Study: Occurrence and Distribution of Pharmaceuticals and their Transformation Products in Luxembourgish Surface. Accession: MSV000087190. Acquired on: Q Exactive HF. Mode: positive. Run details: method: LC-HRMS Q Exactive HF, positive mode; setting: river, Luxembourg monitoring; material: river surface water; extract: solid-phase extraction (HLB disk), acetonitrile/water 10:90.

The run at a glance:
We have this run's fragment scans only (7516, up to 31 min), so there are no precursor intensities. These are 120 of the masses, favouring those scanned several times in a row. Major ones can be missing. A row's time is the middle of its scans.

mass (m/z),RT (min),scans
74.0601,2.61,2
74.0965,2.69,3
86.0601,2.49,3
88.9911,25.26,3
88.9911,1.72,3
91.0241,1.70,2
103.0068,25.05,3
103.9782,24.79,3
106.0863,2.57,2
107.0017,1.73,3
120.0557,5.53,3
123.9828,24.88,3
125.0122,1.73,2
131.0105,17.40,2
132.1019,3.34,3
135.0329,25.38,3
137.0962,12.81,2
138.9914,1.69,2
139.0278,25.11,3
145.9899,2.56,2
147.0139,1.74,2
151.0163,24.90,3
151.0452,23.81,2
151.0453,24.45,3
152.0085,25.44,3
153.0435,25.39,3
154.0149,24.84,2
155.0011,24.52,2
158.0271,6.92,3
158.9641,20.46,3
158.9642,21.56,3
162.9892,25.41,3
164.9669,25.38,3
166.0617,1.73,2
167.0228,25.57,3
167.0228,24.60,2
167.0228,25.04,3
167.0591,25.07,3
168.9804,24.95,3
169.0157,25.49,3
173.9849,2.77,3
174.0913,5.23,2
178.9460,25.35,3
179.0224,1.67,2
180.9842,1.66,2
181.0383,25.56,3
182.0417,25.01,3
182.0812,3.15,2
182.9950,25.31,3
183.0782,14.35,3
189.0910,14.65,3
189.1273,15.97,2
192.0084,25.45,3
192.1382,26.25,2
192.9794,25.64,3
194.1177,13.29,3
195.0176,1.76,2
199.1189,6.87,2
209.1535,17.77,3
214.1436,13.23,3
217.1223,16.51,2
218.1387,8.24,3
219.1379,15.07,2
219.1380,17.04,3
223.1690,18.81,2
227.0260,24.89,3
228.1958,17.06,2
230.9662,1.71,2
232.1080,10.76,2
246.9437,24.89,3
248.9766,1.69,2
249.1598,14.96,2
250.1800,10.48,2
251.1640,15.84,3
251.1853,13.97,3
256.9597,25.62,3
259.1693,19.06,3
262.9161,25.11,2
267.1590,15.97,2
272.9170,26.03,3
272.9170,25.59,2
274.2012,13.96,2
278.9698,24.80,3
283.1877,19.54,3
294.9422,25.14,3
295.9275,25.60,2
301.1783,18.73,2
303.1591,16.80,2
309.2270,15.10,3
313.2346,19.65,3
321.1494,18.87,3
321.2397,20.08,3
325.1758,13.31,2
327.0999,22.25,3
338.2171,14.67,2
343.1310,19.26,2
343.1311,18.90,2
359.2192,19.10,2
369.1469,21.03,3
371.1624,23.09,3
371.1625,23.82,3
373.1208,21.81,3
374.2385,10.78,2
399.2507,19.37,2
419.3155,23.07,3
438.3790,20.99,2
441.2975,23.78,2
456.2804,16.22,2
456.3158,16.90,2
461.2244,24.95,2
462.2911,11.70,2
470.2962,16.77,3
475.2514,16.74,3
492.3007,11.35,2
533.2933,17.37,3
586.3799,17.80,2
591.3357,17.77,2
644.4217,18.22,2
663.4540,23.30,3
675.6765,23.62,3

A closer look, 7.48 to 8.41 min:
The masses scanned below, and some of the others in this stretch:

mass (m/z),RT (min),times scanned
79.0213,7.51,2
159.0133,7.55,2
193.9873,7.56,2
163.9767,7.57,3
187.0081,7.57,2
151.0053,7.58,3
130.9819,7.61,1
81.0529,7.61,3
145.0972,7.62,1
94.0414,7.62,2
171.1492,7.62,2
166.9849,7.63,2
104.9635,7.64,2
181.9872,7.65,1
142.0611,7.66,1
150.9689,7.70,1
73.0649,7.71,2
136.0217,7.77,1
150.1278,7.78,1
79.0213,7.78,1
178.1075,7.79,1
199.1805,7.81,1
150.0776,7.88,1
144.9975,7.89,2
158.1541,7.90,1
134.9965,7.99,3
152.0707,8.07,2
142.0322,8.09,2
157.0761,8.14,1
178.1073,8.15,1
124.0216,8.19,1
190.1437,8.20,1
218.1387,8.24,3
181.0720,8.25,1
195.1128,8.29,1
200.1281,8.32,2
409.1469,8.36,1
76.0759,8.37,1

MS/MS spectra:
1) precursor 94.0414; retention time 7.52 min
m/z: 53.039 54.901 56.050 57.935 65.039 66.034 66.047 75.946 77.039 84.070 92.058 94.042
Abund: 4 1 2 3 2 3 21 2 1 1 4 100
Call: Losses from the precursor: CO to 66.047. By mass alone: 77.039 C6H5+, 66.034 C4H4N+, 65.039 C5H5+, 53.039 C4H5+.

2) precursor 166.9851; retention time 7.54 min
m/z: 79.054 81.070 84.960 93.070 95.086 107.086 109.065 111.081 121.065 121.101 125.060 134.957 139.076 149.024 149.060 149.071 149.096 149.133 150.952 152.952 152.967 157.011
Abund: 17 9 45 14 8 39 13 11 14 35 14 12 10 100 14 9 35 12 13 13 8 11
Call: No annotation.

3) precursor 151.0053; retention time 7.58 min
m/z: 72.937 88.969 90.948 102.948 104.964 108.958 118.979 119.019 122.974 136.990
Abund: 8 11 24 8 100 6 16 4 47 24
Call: Likely inorganic or metal-containing ion.

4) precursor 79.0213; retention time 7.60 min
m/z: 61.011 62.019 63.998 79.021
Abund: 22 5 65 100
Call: Dimethyl sulfoxide, C[S+](C)[O-]; C2H6OS, [M+H]+. No standard was run.
Peak formulas, by exact mass: 61.011 = C2H5S+ | 79.021 = precursor
Candidates for C2H6OS [M+H]+, with the chance of each: 0.90 Dimethyl sulfoxide, C[S+](C)[O-] | 0.10 something else

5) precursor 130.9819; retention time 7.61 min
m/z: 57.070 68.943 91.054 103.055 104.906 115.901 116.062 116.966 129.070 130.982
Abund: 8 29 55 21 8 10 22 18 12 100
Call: No confident match or formula.

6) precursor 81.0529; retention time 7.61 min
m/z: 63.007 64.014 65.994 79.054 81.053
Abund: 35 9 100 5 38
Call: Ion formula probably C5H6N+. What was isolated is the M+1 isotope of that ion.

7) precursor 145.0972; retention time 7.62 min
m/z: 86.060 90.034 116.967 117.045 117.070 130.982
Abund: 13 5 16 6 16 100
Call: C6H13N2O2+; most likely C6H12N2O2 as [M+H]+. No structure assigned.

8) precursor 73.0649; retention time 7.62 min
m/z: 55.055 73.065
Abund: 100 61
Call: C4H9O+; most likely C4H8O as [M+H]+. No structure assigned. Class: Organooxygen compounds.
Peak formulas, by exact mass: 55.055 = C4H7+ | 73.065 = precursor
Candidates for C4H8O [M+H]+, with the chance of each: 0.47 Butanone, CCC(C)=O | 0.11 2-methylpropanal, CC(C)C=O | 0.42 something else

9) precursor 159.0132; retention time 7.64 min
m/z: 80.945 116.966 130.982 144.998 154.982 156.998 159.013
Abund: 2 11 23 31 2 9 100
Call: Losses from the precursor: C2H4 to 130.982, C3H6 to 116.966.

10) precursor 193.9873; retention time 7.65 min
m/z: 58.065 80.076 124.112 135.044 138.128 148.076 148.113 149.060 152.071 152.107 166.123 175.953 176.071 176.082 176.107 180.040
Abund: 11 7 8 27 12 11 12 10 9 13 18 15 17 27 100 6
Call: Not annotated.

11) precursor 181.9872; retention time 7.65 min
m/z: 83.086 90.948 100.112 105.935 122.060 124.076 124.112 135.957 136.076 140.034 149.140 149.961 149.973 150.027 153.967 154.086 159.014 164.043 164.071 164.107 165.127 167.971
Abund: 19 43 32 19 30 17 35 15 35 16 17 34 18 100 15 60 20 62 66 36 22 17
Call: Likely inorganic or metal-containing ion. This scan alone may not settle the call.

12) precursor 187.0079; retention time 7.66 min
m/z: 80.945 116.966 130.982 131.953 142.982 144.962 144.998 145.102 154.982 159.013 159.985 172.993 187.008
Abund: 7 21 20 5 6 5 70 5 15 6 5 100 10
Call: Losses from the precursor: CH4O to 154.982, C2H2O to 144.998.

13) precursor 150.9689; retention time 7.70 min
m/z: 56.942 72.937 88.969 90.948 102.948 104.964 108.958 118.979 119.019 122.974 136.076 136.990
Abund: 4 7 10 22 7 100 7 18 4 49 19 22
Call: Likely inorganic or metal-containing ion.

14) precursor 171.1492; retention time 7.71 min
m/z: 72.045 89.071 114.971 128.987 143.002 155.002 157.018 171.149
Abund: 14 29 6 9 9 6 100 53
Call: Ion formula probably C9H19N2O+. Some main peaks are unassigned, so the spectrum may be mixed.

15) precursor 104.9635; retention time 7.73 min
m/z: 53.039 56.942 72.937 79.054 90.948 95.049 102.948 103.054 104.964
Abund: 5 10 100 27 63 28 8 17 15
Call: Reads as iron adduct ion (FeCH5O2+).

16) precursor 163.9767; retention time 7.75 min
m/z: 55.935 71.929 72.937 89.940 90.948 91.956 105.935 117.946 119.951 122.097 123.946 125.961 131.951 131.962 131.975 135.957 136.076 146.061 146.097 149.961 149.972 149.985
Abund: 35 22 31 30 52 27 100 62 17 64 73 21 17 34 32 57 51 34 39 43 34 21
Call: Likely inorganic or metal-containing ion.

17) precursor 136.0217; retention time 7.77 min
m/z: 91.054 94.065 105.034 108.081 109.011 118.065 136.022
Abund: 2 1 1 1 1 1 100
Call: Ion formula probably C7H6NS+.

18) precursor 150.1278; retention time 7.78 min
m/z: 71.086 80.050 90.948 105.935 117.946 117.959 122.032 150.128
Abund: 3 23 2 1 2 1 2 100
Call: Composition C10H16N+; not identified further.
Peak formulas, by exact mass: 71.086 = C5H11+ | 80.050 = C5H6N+ | 150.128 = precursor
Candidates for C10H16N [M]+, with the chance of each: 0.16 1-pentylpyridin-1-ium, CCCCC[n+]1ccccc1 | 0.11 1-(3-methylbutyl)pyridin-1-ium, CC(C)CC[n+]1ccccc1 | 0.04 1-(2-methylbutyl)pyridin-1-ium, CCC(C)C[n+]1ccccc1 | 0.69 something else

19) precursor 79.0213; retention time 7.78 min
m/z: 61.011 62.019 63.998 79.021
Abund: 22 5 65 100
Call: Dimethyl sulfoxide, C[S+](C)[O-]; C2H6OS, [M+H]+. No standard was run.
Peak formulas, by exact mass: 61.011 = C2H5S+ | 79.021 = precursor
Candidates for C2H6OS [M+H]+, with the chance of each: 0.90 Dimethyl sulfoxide, C[S+](C)[O-] | 0.10 something else

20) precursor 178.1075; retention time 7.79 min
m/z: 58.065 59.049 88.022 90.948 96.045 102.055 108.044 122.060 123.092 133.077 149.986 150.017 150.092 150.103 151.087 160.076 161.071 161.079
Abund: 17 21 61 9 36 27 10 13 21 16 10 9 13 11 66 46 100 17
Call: By mass alone: 150.103 C8H12N3+, 133.077 C8H9N2+, 123.092 C7H11N2+, 102.055 C4H8NO2+, 59.049 C3H7O+, 58.065 C3H8N+.

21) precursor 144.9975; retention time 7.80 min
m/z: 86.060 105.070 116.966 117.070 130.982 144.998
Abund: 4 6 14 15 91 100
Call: Likely inorganic or metal-containing ion.

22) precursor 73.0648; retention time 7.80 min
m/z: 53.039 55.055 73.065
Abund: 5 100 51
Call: C4H9O+; most likely C4H8O as [M+H]+. No structure assigned. Class: Organooxygen compounds.
Peak formulas, by exact mass: 55.055 = C4H7+ | 73.065 = precursor
Candidates for C4H8O [M+H]+, with the chance of each: 0.47 Butanone, CCC(C)=O | 0.11 2-methylpropanal, CC(C)C=O | 0.42 something else

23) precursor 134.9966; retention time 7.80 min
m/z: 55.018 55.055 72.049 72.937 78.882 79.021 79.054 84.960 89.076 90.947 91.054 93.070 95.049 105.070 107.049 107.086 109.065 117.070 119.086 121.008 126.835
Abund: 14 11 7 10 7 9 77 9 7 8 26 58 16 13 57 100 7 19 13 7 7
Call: By mass alone: 55.018 C3H3O+.

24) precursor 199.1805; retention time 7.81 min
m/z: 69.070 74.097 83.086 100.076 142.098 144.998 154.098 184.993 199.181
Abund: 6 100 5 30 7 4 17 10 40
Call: Tentatively 3-cyclohexyl-1,1-diethylurea, CCN(CC)C(=O)NC1CCCCC1 or a related isomer (C11H22N2O, [M+H]+). Class: Organic carbonic acids and derivatives.
Peak formulas, by exact mass: 69.070 = C5H9+ | 74.097 = C4H12N+ | 83.086 = C6H11+ | 100.076 = C5H10NO+ | 199.181 = precursor
Candidates for C11H22N2O [M+H]+, with the chance of each: 0.27 3-cyclohexyl-1,1-diethylurea, CCN(CC)C(=O)NC1CCCCC1 | 0.73 something else

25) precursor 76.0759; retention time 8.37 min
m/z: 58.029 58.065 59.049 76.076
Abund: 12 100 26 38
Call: C3H10NO+; most likely C3H9NO as [M+H]+. No structure assigned. Class: Organonitrogen compounds.
Peak formulas, by exact mass: 58.065 = C3H8N+ | 59.049 = C3H7O+ | 76.076 = precursor
Candidates for C3H9NO [M+H]+, with the chance of each: 0.34 Alaninol, CC(N)CO | 0.06 3-Amino-1-propanol, NCCCO | 0.04 1-Amino-2-propanol, CC(O)CN | 0.56 something else

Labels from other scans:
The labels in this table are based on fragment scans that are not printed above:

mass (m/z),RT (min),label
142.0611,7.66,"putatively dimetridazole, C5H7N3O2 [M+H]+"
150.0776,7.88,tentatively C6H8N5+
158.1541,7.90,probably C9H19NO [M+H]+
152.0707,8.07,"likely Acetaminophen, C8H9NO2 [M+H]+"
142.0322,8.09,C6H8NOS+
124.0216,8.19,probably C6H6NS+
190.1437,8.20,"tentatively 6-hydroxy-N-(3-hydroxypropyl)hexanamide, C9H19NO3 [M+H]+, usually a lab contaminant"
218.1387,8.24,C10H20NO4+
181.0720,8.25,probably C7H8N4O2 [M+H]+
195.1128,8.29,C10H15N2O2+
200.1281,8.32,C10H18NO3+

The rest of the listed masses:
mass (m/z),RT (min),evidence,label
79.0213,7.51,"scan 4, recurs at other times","Dimethyl sulfoxide, C2H6OS [M+H]+, usually a lab contaminant (perhaps background, or a peak's tail)"
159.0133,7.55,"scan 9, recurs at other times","unlabelled (perhaps background, or a peak's tail)"
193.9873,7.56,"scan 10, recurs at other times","unlabelled (perhaps background, or a peak's tail)"
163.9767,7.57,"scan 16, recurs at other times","probably an inorganic or metal-containing ion (perhaps background, or a peak's tail)"
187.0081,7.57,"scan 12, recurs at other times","unlabelled (perhaps background, or a peak's tail)"
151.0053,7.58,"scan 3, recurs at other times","probably an inorganic or metal-containing ion (perhaps background, or a peak's tail)"
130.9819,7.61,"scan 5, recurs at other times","unlabelled (perhaps background, or a peak's tail)"
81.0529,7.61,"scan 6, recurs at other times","perhaps an isotope peak of C5H6N+ (perhaps background, or a peak's tail)"
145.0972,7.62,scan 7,probably C6H12N2O2 [M+H]+
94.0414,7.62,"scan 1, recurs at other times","unlabelled (perhaps background, or a peak's tail)"
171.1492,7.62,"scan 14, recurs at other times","tentatively C9H19N2O+ (the spectrum may be mixed) (perhaps background, or a peak's tail)"
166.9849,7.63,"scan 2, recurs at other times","unlabelled (perhaps background, or a peak's tail)"
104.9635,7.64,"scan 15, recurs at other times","probably an iron adduct ion (perhaps background, or a peak's tail)"
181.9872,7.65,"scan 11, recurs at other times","probably an inorganic or metal-containing ion (perhaps background, or a peak's tail)"
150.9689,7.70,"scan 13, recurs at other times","probably an inorganic or metal-containing ion (perhaps background, or a peak's tail)"
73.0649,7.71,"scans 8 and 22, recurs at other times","probably C4H8O [M+H]+ (perhaps background, or a peak's tail)"
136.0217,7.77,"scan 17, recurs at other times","tentatively C7H6NS+ (perhaps background, or a peak's tail)"
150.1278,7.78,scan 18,C10H16N+
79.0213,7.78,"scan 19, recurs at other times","Dimethyl sulfoxide, C2H6OS [M+H]+, usually a lab contaminant (perhaps background, or a peak's tail)"
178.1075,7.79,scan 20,unlabelled
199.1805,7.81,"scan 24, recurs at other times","tentatively 3-cyclohexyl-1,1-diethylurea or an isomer, C11H22N2O [M+H]+ (perhaps background, or a peak's tail)"
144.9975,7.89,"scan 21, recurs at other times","probably an inorganic or metal-containing ion (perhaps background, or a peak's tail)"
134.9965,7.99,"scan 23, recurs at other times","unlabelled (perhaps background, or a peak's tail)"
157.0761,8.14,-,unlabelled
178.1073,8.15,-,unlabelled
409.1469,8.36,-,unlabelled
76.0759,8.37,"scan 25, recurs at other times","probably C3H9NO [M+H]+ (perhaps background, or a peak's tail)"